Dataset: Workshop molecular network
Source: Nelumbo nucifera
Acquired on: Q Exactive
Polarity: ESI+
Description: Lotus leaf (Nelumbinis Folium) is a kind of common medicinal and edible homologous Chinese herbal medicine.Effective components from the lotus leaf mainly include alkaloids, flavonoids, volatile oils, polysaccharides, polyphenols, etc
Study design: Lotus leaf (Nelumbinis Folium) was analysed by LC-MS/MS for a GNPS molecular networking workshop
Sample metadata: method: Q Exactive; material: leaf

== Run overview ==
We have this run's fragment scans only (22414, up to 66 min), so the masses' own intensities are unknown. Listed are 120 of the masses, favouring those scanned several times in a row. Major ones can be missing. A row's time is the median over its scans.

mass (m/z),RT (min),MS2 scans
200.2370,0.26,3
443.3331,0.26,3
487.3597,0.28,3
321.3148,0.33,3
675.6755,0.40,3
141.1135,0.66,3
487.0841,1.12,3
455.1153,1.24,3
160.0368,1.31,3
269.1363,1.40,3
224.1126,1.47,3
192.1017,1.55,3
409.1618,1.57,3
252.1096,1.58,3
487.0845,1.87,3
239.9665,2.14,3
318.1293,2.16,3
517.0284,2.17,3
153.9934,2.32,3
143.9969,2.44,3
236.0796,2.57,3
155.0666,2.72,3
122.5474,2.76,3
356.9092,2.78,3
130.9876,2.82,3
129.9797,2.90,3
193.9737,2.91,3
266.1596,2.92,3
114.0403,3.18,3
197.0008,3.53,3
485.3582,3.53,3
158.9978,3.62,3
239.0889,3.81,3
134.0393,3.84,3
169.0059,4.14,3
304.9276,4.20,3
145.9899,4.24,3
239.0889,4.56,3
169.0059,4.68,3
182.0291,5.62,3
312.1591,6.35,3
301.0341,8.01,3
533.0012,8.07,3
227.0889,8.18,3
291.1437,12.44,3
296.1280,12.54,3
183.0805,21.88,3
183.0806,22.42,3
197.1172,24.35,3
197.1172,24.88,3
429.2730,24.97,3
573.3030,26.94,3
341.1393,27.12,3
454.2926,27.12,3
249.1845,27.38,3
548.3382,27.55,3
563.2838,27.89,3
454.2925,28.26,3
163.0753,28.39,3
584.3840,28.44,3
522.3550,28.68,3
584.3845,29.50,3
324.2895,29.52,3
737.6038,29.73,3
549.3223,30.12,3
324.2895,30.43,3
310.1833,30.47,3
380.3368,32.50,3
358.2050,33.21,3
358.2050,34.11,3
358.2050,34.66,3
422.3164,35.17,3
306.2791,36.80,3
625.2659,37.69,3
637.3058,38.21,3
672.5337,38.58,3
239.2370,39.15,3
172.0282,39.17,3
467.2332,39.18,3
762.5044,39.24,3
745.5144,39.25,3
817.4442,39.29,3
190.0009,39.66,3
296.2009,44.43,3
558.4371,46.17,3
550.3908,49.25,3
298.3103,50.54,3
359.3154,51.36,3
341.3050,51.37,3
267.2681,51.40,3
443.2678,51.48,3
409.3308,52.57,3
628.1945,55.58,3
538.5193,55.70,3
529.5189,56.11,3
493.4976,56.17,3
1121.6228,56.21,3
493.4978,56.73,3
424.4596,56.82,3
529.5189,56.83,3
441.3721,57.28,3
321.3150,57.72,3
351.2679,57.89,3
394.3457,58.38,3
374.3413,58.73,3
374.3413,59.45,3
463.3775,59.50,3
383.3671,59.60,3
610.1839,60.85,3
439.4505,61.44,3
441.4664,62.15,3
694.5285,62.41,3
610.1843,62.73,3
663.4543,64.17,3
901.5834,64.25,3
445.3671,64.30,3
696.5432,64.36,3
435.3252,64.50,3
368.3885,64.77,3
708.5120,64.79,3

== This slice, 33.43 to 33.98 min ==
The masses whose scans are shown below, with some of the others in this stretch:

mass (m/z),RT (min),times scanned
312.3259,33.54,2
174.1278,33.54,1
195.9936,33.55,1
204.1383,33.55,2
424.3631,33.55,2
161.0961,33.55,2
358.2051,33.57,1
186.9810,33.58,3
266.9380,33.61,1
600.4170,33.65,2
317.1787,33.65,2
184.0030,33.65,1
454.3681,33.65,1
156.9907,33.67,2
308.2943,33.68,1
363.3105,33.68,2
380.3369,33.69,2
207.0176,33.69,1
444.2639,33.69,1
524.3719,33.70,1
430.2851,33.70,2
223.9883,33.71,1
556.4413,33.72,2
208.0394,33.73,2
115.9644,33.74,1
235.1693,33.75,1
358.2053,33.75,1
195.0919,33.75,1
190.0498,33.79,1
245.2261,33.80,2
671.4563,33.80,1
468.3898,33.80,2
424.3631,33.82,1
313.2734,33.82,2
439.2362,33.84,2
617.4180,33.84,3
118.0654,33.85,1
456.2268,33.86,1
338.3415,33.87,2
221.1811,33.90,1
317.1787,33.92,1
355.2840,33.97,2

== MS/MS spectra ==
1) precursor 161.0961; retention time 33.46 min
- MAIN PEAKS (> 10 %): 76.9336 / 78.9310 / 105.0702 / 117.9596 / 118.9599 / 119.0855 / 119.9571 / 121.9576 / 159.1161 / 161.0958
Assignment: Tentative composition C11H13O+. This spectrum alone may not be enough to confirm it. Much of the strong signal is not assigned to this ion.

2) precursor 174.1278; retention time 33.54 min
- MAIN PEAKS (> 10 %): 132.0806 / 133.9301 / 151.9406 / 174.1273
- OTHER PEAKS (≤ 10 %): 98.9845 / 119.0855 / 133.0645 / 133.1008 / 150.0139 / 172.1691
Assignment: Tentative composition C12H16N+. Possibly formed in the source.

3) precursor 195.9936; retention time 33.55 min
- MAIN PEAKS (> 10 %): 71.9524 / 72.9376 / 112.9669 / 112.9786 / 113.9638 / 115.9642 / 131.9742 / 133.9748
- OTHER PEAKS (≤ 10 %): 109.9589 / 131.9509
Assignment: Reads as inorganic or metal-containing ion. Estimated probability 0.80.

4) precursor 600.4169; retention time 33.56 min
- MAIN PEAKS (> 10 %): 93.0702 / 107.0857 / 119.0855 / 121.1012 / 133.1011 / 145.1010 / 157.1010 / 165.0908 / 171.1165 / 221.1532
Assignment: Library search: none. No formula scored well. Small ions: 157.1010 C12H13+, 145.1010 C11H13+, 133.1011 C10H13+, 121.1012 C9H13+, 119.0855 C9H11+, 107.0857 C8H11+, 93.0702 C7H9+.

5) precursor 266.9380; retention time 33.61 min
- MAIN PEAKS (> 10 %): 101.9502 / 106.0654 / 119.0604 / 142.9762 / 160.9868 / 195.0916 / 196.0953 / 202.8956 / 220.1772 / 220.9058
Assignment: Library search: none. No formula scored well.

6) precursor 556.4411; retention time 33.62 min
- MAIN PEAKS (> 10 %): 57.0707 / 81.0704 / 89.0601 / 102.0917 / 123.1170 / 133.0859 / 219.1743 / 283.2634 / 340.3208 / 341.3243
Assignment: C28H62NO9+; most likely C28H58O9 as [M+NH4]+. No structure assigned. Estimated probability 0.90. Likely class: Organooxygen compounds.
Possible structures for C28H58O9 [M+NH4]+ (probability):
Octaethylene glycol monododecyl ether, CCCCCCCCCCCCOCCOCCOCCOCCOCCOCCOCCOCCO: 49%
something else: 51%
Fragment ions:
283.2634 C18H35O2+
219.1743 C15H23O+
133.0859 C6H13O3+
123.1170 C9H15+
89.0601 C4H9O2+
81.0704 C6H9+
57.0707 C4H9+

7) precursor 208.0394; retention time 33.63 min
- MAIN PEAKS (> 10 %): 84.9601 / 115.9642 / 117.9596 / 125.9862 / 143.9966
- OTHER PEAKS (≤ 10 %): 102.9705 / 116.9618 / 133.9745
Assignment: Likely calcium adduct ion: CaC7H10N3O2+. This scan alone may not settle the call. Estimated probability 0.79.

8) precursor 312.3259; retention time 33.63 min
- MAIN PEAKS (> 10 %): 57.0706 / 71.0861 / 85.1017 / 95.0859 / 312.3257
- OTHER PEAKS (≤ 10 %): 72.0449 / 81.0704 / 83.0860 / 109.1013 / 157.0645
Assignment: C20H42NO+; most likely C20H41NO as [M+H]+. No structure assigned. Estimated probability 0.82.
Fragment ions:
312.3257 C20H42NO+ precursor
109.1013 C8H13+
95.0859 C7H11+
85.1017 C6H13+
83.0860 C6H11+
81.0704 C6H9+
72.0449 C3H6NO+
71.0861 C5H11+
57.0706 C4H9+

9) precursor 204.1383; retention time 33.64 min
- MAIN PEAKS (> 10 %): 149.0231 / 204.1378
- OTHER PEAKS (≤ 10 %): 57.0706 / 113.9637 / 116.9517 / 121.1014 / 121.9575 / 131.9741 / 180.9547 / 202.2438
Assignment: Tentative composition C13H18NO+.

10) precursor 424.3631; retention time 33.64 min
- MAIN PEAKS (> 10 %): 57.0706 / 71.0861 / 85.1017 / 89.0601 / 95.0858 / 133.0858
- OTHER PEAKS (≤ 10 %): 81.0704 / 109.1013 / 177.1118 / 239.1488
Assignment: Likely Laureth-5, CCCCCCCCCCCCOCCOCCOCCOCCOCCO or a close isomer (C22H46O6, [M+NH4]+). Estimated probability 0.89. Likely class: Organooxygen compounds.
Possible structures for C22H46O6 [M+NH4]+ (probability):
Laureth-5, CCCCCCCCCCCCOCCOCCOCCOCCOCCO: 33%
CCCCCC(C)CCCCCOCCOCCOCCOCCOCCO: 7%
CCCCCCCCC(C)CCOCCOCCOCCOCCOCCO: 6%
CCCCCCC(C)CCCCOCCOCCOCCOCCOCCO: 3%
something else: 51%
Fragment ions:
239.1488 C10H23O6+
109.1013 C8H13+
95.0858 C7H11+
85.1017 C6H13+
81.0704 C6H9+
71.0861 C5H11+
57.0706 C4H9+

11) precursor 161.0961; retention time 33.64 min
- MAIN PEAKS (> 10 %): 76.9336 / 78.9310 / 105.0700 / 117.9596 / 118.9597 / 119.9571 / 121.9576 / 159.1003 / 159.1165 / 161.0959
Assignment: Tentative composition C11H13O+. This spectrum alone may not be enough to confirm it. Much of the strong signal is not assigned to this ion.

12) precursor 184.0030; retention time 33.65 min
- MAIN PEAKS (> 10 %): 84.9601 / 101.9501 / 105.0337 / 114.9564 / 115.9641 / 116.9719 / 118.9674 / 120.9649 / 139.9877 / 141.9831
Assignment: Reads as inorganic or metal-containing ion. Estimated probability 0.80.

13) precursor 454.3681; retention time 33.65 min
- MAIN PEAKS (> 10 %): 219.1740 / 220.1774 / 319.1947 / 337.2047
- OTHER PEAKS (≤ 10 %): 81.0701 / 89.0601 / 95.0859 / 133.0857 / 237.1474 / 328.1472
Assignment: Tentative composition C30H48NO2+. Estimated probability 0.51.
Fragment ions:
219.1740 C15H23O+
95.0859 C7H11+

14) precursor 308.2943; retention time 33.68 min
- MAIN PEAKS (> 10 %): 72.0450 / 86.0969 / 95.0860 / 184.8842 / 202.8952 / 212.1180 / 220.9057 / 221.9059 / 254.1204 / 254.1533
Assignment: Tentative composition C20H38NO+. Much of the strong signal is not assigned to this ion.

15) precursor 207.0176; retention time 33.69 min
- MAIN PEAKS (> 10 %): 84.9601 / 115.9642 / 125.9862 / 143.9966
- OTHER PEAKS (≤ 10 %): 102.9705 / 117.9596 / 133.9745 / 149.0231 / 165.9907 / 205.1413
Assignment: Reads as inorganic or metal-containing ion. Estimated probability 0.80.

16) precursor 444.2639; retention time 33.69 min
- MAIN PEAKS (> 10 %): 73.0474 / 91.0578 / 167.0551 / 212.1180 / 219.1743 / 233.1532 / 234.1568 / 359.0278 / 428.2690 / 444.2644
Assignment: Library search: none. No formula scored well.

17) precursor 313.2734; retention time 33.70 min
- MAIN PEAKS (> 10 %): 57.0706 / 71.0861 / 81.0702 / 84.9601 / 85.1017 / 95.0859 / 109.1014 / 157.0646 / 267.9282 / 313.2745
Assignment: Likely the lipid MG 16:0 (C19H38O4, [M+H-H2O]+). Estimated probability 0.86.
Fragment ions:
313.2745 C19H37O3+ precursor
109.1014 C8H13+
95.0859 C7H11+
85.1017 C6H13+
81.0702 C6H9+
71.0861 C5H11+
57.0706 C4H9+

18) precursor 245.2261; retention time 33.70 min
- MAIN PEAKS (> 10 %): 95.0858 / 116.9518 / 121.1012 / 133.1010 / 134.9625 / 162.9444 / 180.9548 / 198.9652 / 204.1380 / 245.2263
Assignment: The ion is C18H29+. This ion alone may not settle the call. Much of the strong signal is not assigned to this ion.

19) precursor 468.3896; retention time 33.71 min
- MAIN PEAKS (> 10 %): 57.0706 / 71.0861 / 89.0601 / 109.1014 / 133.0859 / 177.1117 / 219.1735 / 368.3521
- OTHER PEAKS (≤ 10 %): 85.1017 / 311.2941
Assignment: C24H54NO7+; most likely C24H50O7 as [M+NH4]+. No structure assigned. Estimated probability 0.74. Likely class: Organooxygen compounds.
Possible structures for C24H50O7 [M+NH4]+ (probability):
Hexaethylene glycol monododecyl ether, CCCCCCCCCCCCOCCOCCOCCOCCOCCOCCO: 31%
something else: 69%
Fragment ions:
368.3521 C23H46NO2+
109.1014 C8H13+
85.1017 C6H13+
71.0861 C5H11+
57.0706 C4H9+

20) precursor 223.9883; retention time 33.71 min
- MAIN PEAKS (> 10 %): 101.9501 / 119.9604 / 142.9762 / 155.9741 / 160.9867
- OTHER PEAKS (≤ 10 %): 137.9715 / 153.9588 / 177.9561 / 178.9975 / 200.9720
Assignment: Reads as inorganic or metal-containing ion. Estimated probability 0.80.

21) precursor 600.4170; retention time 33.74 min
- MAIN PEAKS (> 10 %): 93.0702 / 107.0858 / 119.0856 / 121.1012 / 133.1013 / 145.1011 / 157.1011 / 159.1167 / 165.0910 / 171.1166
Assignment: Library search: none. No formula scored well. Small ions: 171.1166 C13H15+, 159.1167 C12H15+, 157.1011 C12H13+, 145.1011 C11H13+, 133.1013 C10H13+, 121.1012 C9H13+, 119.0856 C9H11+, 107.0858 C8H11+, 93.0702 C7H9+.

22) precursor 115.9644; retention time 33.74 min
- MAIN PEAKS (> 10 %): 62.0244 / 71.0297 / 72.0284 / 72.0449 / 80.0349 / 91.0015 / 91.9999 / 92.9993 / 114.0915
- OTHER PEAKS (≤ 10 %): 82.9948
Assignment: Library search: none. No formula scored well.

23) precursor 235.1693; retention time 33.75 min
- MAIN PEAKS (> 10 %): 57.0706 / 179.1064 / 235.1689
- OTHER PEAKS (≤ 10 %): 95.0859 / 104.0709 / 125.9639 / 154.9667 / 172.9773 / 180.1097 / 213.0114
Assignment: Tentatively 3,5-Ditert-butyl-4-hydroxybenzaldehyde, CC(C)(C)c1cc(C=O)cc(C(C)(C)C)c1O or a related isomer (C15H22O2, [M+H]+). Estimated probability 0.55.
Possible structures for C15H22O2 [M+H]+ (probability):
3,5-Ditert-butyl-4-hydroxybenzaldehyde, CC(C)(C)c1cc(C=O)cc(C(C)(C)C)c1O: 42%
3,5-Di-tert-butylsalicylaldehyde, CC(C)(C)c1cc(C=O)c(O)c(C(C)(C)C)c1: 6%
something else: 52%
Fragment ions:
235.1689 C15H23O2+ precursor
179.1064 C11H15O2+ (C4H8 lost)
95.0859 C7H11+
57.0706 C4H9+

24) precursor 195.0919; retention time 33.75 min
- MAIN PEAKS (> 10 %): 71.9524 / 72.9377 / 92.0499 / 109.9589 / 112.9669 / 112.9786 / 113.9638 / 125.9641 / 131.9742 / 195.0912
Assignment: Reads as inorganic or metal-containing ion. Estimated probability 0.80.

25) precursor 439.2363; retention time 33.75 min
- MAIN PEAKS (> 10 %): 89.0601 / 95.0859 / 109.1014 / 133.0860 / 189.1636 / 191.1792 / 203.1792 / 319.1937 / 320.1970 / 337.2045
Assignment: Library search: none. No formula scored well. Small ions: 133.0860 C6H13O3+, 109.1014 C8H13+, 95.0859 C7H11+, 89.0601 C4H9O2+. Possible markers: 133.0860 (polyethylene glycol unit), 89.0601 (polyethylene glycol unit).

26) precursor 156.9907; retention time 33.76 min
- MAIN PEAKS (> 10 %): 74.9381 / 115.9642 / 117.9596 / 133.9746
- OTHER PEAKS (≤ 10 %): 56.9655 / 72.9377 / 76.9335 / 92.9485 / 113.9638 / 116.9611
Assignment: Reads as inorganic or metal-containing ion. Estimated probability 0.80.

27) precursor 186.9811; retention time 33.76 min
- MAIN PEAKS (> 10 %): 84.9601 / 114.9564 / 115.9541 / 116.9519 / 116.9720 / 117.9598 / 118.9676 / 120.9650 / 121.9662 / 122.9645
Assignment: Reads as inorganic or metal-containing ion. Estimated probability 0.80.

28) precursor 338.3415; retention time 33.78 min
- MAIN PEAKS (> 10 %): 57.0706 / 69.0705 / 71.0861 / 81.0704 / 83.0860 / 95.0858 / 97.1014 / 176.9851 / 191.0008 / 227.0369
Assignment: Likely the lipid FA 22:1 amide (C22H43NO, [M+H]+). Estimated probability 0.81.
Fragment ions:
97.1014 C7H13+
95.0858 C7H11+
83.0860 C6H11+
81.0704 C6H9+
71.0861 C5H11+
69.0705 C5H9+
57.0706 C4H9+

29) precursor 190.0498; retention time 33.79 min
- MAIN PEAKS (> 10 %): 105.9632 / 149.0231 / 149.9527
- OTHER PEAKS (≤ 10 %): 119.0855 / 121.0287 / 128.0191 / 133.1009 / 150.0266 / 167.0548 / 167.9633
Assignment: Tentative composition C10H8NO3+. Estimated probability 0.53.
Fragment ions:
149.0231 C8H5O3+ (C2H3N lost)

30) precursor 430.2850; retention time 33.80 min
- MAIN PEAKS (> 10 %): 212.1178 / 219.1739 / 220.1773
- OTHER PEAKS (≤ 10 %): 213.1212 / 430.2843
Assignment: Tentative composition C28H36N3O+. Estimated probability 0.63.
Possible structures for C28H35N3O [M+H]+ (probability):
CC(C)(C)c1cc(CNC(=Nc2ccccc2)Nc2ccccc2)cc(C(C)(C)C)c1O (in silico): 13%
something else: 87%
Fragment ions:
430.2843 C28H36N3O+ precursor
219.1739 C15H23O+
212.1178 C13H14N3+

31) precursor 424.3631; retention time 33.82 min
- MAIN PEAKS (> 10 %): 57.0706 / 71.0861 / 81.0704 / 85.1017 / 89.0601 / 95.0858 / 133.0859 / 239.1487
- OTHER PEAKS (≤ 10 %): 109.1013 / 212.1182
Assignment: Likely Laureth-5, CCCCCCCCCCCCOCCOCCOCCOCCOCCO or a close isomer (C22H46O6, [M+NH4]+). Estimated probability 0.74. Likely class: Organooxygen compounds.
Fragment ions:
239.1487 C10H23O6+
109.1013 C8H13+
95.0858 C7H11+
85.1017 C6H13+
81.0704 C6H9+
71.0861 C5H11+
57.0706 C4H9+

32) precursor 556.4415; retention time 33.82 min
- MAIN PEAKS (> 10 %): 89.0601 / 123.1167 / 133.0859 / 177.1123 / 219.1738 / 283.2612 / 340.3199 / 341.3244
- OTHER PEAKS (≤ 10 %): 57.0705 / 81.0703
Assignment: C28H62NO9+; most likely C28H58O9 as [M+NH4]+. No structure assigned. Estimated probability 0.90. Likely class: Organooxygen compounds.
Possible structures for C28H58O9 [M+NH4]+ (probability):
Octaethylene glycol monododecyl ether, CCCCCCCCCCCCOCCOCCOCCOCCOCCOCCOCCOCCO: 49%
something else: 51%
Fragment ions:
219.1738 C15H23O+
177.1123 C8H17O4+
133.0859 C6H13O3+
123.1167 C9H15+
89.0601 C4H9O2+
81.0703 C6H9+
57.0705 C4H9+

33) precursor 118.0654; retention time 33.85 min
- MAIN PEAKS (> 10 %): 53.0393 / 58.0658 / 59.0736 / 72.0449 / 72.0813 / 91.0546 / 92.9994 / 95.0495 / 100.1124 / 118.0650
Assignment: The ion is C8H8N+.

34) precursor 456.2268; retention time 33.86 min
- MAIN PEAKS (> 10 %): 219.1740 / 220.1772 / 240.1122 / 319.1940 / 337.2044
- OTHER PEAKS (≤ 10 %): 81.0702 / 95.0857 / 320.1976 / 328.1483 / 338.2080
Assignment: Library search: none. No formula scored well. Small ions: 95.0857 C7H11+, 81.0702 C6H9+.

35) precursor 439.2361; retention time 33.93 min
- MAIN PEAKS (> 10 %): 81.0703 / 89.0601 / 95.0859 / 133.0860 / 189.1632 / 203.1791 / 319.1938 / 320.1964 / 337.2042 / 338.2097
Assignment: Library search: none. No formula scored well. Small ions: 133.0860 C6H13O3+, 95.0859 C7H11+, 89.0601 C4H9O2+, 81.0703 C6H9+. Possible markers: 133.0860 (polyethylene glycol unit), 89.0601 (polyethylene glycol unit).

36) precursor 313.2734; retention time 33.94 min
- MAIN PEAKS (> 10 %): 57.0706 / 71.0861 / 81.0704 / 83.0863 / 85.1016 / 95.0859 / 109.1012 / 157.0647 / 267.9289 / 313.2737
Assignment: Likely the lipid MG 16:0 (C19H38O4, [M+H-H2O]+). Estimated probability 0.85.
Fragment ions:
313.2737 C19H37O3+ precursor
109.1012 C8H13+
95.0859 C7H11+
85.1016 C6H13+
83.0863 C6H11+
81.0704 C6H9+
71.0861 C5H11+
57.0706 C4H9+

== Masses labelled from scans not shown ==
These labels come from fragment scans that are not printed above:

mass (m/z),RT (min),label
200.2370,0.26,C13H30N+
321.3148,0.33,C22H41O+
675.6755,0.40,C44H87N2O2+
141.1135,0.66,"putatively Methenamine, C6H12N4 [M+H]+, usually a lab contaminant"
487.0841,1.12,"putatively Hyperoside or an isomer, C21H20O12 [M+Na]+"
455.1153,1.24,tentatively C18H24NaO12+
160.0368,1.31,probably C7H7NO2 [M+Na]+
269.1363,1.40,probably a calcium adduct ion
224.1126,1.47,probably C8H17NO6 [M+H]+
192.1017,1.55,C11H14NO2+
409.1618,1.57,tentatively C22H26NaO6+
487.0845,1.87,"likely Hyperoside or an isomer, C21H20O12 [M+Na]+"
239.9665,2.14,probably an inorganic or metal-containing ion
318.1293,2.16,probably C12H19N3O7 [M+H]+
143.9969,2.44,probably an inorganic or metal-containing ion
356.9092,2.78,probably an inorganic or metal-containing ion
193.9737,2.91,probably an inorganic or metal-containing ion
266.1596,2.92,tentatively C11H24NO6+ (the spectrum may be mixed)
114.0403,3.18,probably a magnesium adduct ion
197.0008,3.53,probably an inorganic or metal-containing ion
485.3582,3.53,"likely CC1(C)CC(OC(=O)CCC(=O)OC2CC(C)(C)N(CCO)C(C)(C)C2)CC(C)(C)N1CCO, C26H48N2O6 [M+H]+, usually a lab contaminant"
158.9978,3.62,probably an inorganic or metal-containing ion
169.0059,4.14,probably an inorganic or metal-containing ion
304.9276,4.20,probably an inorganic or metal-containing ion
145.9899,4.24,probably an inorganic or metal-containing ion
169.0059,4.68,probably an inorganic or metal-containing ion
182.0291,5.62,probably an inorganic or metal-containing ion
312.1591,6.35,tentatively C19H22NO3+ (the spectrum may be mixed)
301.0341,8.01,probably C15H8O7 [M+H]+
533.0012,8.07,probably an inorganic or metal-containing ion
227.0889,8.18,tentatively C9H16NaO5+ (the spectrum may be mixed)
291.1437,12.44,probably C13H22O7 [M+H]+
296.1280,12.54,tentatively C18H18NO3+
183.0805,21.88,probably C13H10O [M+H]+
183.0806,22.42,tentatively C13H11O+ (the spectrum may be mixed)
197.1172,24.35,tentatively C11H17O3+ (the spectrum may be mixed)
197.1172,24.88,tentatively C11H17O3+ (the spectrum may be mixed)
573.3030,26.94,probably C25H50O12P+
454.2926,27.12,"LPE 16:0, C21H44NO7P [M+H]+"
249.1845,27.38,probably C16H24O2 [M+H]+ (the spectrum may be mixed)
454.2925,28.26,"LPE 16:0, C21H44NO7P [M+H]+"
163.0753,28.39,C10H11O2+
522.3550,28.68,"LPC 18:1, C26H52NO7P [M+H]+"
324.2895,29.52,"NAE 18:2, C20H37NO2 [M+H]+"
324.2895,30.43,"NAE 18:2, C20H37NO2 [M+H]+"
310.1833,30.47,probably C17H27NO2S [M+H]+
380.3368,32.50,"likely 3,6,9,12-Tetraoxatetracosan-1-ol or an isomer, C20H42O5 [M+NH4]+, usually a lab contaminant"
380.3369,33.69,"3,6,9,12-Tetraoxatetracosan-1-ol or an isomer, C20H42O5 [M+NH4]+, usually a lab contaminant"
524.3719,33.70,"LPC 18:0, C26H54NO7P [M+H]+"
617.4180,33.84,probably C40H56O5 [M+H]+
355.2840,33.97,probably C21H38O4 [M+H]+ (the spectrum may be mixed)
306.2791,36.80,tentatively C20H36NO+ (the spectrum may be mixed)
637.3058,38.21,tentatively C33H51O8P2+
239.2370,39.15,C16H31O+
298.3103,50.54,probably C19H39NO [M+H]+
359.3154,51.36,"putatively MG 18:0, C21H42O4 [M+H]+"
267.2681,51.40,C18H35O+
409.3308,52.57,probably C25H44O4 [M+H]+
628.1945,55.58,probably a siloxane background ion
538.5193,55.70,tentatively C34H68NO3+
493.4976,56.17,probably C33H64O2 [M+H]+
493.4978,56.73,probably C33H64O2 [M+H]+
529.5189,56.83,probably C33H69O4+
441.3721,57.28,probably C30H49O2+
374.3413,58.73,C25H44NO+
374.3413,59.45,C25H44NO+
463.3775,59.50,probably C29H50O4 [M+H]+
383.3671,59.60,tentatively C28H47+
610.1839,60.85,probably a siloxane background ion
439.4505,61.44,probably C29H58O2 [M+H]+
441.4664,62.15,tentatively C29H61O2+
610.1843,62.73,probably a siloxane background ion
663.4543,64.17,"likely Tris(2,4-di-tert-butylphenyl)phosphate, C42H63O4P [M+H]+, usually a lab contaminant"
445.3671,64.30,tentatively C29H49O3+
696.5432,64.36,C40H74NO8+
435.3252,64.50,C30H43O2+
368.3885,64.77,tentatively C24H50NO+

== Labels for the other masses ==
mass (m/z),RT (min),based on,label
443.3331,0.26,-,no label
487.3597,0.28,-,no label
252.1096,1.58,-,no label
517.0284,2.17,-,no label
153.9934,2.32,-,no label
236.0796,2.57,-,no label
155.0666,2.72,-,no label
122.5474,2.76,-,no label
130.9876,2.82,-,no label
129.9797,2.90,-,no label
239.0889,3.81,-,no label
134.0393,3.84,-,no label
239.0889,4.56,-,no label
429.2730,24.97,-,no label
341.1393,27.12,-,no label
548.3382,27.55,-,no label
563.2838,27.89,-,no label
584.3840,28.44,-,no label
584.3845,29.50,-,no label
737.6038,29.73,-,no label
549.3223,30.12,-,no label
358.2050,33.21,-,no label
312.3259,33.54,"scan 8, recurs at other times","probably C20H41NO [M+H]+ (perhaps background, or a peak's tail)"
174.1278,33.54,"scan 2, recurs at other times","tentatively C12H16N+ (perhaps background, or a peak's tail)"
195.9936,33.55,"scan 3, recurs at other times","probably an inorganic or metal-containing ion (perhaps background, or a peak's tail)"
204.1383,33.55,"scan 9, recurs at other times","tentatively C13H18NO+ (perhaps background, or a peak's tail)"
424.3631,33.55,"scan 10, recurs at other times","likely Laureth-5 or an isomer, C22H46O6 [M+NH4]+, usually a lab contaminant (perhaps background, or a peak's tail)"
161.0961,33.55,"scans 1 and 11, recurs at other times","tentatively C11H13O+ (the spectrum may be mixed) (perhaps background, or a peak's tail)"
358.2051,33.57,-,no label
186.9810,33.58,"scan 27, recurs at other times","probably an inorganic or metal-containing ion (perhaps background, or a peak's tail)"
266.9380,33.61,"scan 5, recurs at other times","no label (perhaps background, or a peak's tail)"
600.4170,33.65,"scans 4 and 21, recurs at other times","no label (perhaps background, or a peak's tail)"
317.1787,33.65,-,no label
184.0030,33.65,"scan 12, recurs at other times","probably an inorganic or metal-containing ion (perhaps background, or a peak's tail)"
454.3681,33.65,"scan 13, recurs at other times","tentatively C30H48NO2+ (perhaps background, or a peak's tail)"
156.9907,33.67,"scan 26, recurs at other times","probably an inorganic or metal-containing ion (perhaps background, or a peak's tail)"
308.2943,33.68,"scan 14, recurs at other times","tentatively C20H38NO+ (the spectrum may be mixed) (perhaps background, or a peak's tail)"
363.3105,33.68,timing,"probably [M+H]+ of the molecule that gives 380.3369 (3,6,9,12-Tetraoxatetracosan-1-ol or an isomer), usually a lab contaminant"
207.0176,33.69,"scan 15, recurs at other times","probably an inorganic or metal-containing ion (perhaps background, or a peak's tail)"
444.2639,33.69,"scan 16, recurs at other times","no label (perhaps background, or a peak's tail)"
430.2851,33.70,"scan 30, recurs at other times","tentatively C28H36N3O+ (perhaps background, or a peak's tail)"
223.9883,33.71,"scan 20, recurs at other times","probably an inorganic or metal-containing ion (perhaps background, or a peak's tail)"
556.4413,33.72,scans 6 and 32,probably C28H58O9 [M+NH4]+
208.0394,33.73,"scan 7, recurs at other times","probably a calcium adduct ion (perhaps background, or a peak's tail)"
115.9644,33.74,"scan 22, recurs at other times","no label (perhaps background, or a peak's tail)"
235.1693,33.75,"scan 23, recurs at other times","tentatively 3,5-Ditert-butyl-4-hydroxybenzaldehyde or an isomer, C15H22O2 [M+H]+, usually a lab contaminant (perhaps background, or a peak's tail)"
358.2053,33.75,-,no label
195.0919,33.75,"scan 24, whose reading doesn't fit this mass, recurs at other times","no label (perhaps background, or a peak's tail)"
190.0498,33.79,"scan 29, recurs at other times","tentatively C10H8NO3+ (perhaps background, or a peak's tail)"
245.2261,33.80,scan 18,probably C18H29+ (the spectrum may be mixed)
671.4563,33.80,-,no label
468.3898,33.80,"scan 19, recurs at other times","probably C24H50O7 [M+NH4]+ (perhaps background, or a peak's tail)"
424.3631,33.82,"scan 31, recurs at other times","likely Laureth-5 or an isomer, C22H46O6 [M+NH4]+, usually a lab contaminant (perhaps background, or a peak's tail)"
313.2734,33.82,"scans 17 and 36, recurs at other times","likely MG 16:0, C19H38O4 [M+H-H2O]+ (perhaps background, or a peak's tail)"
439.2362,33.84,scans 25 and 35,no label
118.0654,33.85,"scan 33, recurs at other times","probably C8H8N+ (perhaps background, or a peak's tail)"
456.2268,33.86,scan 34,no label
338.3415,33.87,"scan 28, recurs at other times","likely FA 22:1 amide, C22H43NO [M+H]+, usually a lab contaminant (perhaps background, or a peak's tail)"
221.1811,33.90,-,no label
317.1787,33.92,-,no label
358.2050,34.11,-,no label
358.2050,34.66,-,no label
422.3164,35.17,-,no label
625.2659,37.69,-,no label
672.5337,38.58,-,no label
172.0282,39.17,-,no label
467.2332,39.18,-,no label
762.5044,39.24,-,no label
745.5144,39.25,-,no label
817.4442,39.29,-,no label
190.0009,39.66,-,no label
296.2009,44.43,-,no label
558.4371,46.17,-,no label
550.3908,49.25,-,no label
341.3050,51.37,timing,probably [M+H-H2O]+ of the molecule that gives 359.3154 (putatively MG 18:0)
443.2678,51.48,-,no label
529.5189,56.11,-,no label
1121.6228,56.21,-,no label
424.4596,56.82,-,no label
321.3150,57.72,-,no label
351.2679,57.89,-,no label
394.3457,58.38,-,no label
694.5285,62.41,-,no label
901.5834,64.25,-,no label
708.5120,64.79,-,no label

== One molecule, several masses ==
- At 33.69 min, 2 masses probably come from one molecule, 3,6,9,12-Tetraoxatetracosan-1-ol or an isomer (C20H42O5), usually a lab contaminant: 380.3369 [M+NH4]+ and 363.3105 [M+H]+.
- At 51.36 min, 2 masses probably come from one molecule, putatively MG 18:0 (C21H42O4): 359.3154 [M+H]+ and 341.3050 [M+H-H2O]+.